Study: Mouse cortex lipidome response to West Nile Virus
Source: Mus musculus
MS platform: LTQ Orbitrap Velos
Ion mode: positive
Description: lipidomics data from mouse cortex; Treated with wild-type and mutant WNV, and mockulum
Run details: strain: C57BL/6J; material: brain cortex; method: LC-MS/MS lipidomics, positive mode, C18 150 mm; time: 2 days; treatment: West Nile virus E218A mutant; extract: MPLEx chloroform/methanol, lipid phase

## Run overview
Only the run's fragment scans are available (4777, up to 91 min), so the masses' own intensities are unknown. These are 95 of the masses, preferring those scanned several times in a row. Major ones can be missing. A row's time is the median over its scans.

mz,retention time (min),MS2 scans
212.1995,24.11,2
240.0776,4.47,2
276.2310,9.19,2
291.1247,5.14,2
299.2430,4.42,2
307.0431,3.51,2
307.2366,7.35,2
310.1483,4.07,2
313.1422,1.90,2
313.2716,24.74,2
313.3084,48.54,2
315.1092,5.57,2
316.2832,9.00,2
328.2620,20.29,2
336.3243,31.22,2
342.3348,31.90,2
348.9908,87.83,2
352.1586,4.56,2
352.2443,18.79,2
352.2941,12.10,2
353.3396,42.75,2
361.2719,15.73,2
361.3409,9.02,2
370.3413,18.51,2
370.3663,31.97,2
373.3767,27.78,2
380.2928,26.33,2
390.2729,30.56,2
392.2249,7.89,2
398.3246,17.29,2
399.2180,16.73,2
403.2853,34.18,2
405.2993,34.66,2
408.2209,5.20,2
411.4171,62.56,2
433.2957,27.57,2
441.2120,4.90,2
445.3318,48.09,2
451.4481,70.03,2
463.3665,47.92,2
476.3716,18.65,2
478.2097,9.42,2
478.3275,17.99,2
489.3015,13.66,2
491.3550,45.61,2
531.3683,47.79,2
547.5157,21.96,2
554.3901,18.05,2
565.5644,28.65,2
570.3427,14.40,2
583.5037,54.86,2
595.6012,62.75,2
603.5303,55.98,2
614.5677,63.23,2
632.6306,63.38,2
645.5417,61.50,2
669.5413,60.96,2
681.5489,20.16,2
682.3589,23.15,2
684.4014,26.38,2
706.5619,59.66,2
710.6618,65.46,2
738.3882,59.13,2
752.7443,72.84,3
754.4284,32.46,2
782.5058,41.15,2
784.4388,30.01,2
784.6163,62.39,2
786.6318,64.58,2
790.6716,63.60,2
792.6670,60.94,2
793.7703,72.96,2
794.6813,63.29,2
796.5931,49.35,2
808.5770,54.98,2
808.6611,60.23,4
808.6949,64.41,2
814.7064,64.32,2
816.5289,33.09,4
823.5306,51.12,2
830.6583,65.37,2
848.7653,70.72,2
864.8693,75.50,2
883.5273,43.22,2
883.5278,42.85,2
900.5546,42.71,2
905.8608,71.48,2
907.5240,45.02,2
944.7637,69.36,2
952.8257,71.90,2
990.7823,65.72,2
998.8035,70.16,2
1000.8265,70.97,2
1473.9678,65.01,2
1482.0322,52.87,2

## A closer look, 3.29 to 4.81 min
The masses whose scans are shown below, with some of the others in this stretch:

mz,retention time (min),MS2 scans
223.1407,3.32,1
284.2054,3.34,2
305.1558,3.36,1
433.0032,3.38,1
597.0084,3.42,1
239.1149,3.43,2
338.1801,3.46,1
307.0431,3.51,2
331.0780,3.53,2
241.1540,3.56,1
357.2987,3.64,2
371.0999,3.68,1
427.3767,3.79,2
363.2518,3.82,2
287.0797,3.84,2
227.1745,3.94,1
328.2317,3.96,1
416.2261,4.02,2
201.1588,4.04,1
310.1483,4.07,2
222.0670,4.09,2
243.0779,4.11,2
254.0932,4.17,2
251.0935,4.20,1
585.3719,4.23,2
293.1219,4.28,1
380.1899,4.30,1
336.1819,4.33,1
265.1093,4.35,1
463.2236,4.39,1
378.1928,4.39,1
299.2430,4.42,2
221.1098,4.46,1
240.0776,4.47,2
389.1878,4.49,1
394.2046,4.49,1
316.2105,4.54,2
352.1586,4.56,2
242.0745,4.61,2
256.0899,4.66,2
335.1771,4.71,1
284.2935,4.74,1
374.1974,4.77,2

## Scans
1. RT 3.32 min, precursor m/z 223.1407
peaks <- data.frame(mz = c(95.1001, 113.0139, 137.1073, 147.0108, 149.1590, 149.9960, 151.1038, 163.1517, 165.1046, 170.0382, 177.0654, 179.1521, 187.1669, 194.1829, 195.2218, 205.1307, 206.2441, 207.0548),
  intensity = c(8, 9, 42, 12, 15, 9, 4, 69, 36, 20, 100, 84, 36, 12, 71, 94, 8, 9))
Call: Precursor loses H2O to 205.1307, CO2 to 179.1521.

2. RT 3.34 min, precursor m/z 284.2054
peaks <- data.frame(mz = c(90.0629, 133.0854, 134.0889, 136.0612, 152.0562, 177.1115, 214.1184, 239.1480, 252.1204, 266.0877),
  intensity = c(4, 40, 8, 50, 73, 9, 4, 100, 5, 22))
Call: Tentative composition C12H30NO6+.

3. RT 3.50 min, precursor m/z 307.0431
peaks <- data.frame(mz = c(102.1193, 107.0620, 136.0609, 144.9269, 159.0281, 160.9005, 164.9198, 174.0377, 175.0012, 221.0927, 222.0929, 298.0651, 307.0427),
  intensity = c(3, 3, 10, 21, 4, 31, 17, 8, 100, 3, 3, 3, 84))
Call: Tentative composition C14H11O8+. A better scan would help confirm this.

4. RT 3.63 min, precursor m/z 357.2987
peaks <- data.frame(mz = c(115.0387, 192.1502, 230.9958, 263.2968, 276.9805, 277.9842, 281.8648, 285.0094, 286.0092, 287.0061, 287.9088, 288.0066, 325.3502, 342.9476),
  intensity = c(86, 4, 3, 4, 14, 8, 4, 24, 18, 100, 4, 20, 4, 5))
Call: Tentative composition C21H41O4+. A better scan would help confirm this.

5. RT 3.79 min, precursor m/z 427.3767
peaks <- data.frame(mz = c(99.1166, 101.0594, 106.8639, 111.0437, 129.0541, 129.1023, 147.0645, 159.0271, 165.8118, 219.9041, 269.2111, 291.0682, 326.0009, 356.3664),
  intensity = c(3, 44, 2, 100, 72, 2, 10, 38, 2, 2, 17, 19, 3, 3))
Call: Likely formula C26H50O4 ([M+H]+, ion C26H51O4+). Likely class: Fatty Acyls.
Possible structures for C26H50O4 [M+H]+ (probability):
- bis(8-methylnonyl) hexanedioate, CC(C)CCCCCCCOC(=O)CCCCC(=O)OCCCCCCCC(C)C (0.21)
- didecyl hexanedioate, CCCCCCCCCCOC(=O)CCCCC(=O)OCCCCCCCCCC (0.08)
- bis(5-methyl-2-propan-2-ylhexyl) hexanedioate, CC(C)CCC(COC(=O)CCCCC(=O)OCC(CCC(C)C)C(C)C)C(C)C (0.03)
- other (0.68)
Assigned peaks:
- 269.2111: C16H29O3+
- 147.0645: C6H11O4+
- 129.0541: C6H9O3+
- 111.0437: C6H7O2+
- 101.0594: C5H9O2+

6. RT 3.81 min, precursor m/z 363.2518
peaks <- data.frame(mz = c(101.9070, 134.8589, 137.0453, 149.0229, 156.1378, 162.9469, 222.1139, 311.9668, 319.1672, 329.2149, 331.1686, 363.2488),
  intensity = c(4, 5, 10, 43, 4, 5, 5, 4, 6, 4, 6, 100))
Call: Small ions: 156.1378 C9H18NO+, 137.0453 C5H5N4O+.

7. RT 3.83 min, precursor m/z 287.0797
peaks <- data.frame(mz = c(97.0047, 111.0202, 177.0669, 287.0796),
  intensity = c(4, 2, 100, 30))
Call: Tentative composition C9H21O6P2+.
Possible structures for C9H20O6P2 [M+H]+ (probability):
- CCC1(COP(C)(=O)OC)COP(C)(=O)OC1 (0.29)
- other (0.71)
Assigned peaks:
- 287.0796: C9H21O6P2+ (precursor)
- 177.0669: C7H14O3P+
- 97.0047: CH6O3P+

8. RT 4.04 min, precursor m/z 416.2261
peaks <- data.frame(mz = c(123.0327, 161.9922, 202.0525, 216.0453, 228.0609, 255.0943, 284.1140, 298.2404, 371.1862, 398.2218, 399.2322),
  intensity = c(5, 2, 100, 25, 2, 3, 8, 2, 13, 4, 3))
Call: The ion is C20H34NO8+. A better scan would help confirm this. Much of the strong signal is not assigned to this ion.

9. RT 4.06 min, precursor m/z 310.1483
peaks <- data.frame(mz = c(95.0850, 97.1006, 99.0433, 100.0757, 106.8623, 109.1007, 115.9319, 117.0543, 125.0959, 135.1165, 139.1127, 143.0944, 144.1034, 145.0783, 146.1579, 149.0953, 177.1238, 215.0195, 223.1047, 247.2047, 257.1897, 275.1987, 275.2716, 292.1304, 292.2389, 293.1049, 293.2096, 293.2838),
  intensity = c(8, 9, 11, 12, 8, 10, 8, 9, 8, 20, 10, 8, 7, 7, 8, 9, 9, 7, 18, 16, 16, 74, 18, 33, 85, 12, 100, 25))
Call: Small ions: 135.1165 C10H15+, 125.0959 C8H13O+, 117.0543 C5H9O3+, 109.1007 C8H13+, 100.0757 C5H10NO+, 97.1006 C7H13+, 95.0850 C7H11+.

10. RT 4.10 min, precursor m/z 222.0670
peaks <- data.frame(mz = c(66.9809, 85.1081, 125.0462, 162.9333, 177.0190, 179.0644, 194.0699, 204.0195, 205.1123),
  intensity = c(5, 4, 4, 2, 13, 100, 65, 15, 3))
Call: The ion is C12H13ClNO+. A better scan would help confirm this. Much of the strong signal is not assigned to this ion.

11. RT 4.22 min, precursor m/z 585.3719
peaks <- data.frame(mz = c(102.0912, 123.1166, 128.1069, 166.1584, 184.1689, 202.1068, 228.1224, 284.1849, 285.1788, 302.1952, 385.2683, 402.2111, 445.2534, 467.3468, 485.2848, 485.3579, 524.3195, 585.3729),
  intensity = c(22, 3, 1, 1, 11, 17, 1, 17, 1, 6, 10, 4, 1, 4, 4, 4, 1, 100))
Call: Likely formula C30H52N2O9 ([M+H]+, ion C30H53N2O9+).
Assigned peaks:
- 585.3729: C30H53N2O9+ (precursor)
- 485.3579: C26H49N2O6+
- 485.2848: C24H41N2O8+
- 467.3468: C26H47N2O5+
- 402.2111: C19H32NO8+
- 385.2683: C20H37N2O5+
- 302.1952: C15H28NO5+
- 284.1849: C15H26NO4+
- 202.1068: C9H16NO4+
- 184.1689: C11H22NO+
- 166.1584: C11H20N+
- 128.1069: C7H14NO+
- 123.1166: C9H15+
- 102.0912: C5H12NO+

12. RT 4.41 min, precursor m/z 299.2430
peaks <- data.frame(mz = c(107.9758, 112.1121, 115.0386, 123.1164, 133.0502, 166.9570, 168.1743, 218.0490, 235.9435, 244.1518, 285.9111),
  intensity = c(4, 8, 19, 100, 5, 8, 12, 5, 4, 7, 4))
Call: Small ions: 168.1743 C11H22N+, 112.1121 C7H14N+.

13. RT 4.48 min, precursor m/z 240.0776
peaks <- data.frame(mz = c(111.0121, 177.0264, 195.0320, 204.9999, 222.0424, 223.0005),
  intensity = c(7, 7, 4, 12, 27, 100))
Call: The ion is C12H15ClNO2+. A better scan would help confirm this. Much of the strong signal is not assigned to this ion.

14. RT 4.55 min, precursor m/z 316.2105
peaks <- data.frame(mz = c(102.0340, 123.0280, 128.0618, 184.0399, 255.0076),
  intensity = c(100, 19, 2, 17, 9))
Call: Likely formula C16H29NO5 ([M+H]+, ion C16H30NO5+). A better scan would help confirm this.
Possible structures for C16H29NO5 [M+H]+ (probability):
- COC(=O)CCC(=O)OCCN1C(C)(C)CC(O)CC1(C)C (0.09)
- CC1(C)CC(OC(=O)CCCC(=O)O)CC(C)(C)N1CCO (in silico) (0.03)
- other (0.88)
Assigned peaks:
- 123.0280: C3H7O5+
- 102.0340: C7H4N+

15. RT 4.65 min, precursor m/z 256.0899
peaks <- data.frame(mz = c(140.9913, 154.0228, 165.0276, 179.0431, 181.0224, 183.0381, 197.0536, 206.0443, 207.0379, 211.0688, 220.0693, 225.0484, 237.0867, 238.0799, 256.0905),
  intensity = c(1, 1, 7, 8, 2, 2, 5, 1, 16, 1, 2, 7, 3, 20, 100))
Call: Precursor loses H2O to 238.0799, CH5N to 225.0484, 2 H2O to 220.0693, C3H9NO2 to 165.0276.

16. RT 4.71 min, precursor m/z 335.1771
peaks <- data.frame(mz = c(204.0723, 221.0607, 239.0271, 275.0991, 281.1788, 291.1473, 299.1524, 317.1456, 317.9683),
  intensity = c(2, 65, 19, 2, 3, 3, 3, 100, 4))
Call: The ion is C18H27N2O2S+. A better scan would help confirm this.

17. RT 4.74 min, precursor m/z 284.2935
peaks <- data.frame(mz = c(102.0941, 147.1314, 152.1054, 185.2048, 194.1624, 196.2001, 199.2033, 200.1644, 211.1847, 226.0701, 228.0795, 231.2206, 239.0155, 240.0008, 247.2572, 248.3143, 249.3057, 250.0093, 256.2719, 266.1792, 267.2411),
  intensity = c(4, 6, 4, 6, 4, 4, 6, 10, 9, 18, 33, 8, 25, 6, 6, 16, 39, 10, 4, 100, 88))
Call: Tentative composition C18H38NO+.

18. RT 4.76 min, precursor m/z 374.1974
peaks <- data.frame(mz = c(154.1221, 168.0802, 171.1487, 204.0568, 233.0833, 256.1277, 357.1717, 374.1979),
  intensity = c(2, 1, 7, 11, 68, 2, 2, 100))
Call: Likely formula C21H28ClN3O ([M+H]+, ion C21H29ClN3O+).
Assigned peaks:
- 374.1979: C21H29ClN3O+ (precursor)
- 233.0833: C13H14ClN2+
- 204.0568: C12H11ClN+
- 171.1487: C9H19N2O+

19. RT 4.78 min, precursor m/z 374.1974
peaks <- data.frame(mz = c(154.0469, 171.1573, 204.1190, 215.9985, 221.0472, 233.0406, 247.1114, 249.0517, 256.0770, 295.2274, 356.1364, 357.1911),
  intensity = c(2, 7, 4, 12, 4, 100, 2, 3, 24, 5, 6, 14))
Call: Tentative composition C21H29ClN3O+. A better scan would help confirm this. Much of the strong signal is not assigned to this ion.

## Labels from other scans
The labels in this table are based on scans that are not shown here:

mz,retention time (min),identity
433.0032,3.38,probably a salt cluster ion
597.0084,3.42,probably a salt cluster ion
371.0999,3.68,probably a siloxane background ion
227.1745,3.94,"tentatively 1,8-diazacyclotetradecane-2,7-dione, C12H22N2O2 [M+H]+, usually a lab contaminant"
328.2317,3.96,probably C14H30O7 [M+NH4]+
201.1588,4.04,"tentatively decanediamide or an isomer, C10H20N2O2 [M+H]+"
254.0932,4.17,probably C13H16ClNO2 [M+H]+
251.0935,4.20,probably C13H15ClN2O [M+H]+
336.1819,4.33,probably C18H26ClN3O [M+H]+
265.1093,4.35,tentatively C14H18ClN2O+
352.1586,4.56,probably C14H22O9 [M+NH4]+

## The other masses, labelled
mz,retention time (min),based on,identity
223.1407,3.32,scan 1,unlabelled
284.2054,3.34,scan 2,tentatively C12H30NO6+
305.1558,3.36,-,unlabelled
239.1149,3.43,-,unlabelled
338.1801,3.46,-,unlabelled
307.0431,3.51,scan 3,tentatively C14H11O8+
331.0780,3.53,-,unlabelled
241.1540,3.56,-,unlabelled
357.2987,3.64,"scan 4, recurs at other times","tentatively C21H41O4+ (perhaps background, or a peak's tail)"
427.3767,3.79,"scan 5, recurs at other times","probably C26H50O4 [M+H]+ (perhaps background, or a peak's tail)"
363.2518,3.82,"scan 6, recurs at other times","unlabelled (perhaps background, or a peak's tail)"
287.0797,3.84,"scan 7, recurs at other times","tentatively C9H21O6P2+ (perhaps background, or a peak's tail)"
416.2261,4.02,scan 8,probably C20H34NO8+ (the spectrum may be mixed)
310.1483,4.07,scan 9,unlabelled
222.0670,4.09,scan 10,probably C12H13ClNO+ (the spectrum may be mixed)
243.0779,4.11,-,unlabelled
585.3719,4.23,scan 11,probably C30H52N2O9 [M+H]+
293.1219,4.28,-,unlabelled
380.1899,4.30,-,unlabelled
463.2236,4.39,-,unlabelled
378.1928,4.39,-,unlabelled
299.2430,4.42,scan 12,unlabelled
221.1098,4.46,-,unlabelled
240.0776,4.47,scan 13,probably C12H15ClNO2+ (the spectrum may be mixed)
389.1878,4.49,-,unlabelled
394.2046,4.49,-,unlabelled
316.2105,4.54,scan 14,probably C16H29NO5 [M+H]+
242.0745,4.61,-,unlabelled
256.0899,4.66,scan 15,unlabelled
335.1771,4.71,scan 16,probably C18H27N2O2S+
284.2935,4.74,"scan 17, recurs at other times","tentatively C18H38NO+ (perhaps background, or a peak's tail)"
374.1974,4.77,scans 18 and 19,probably C21H28ClN3O [M+H]+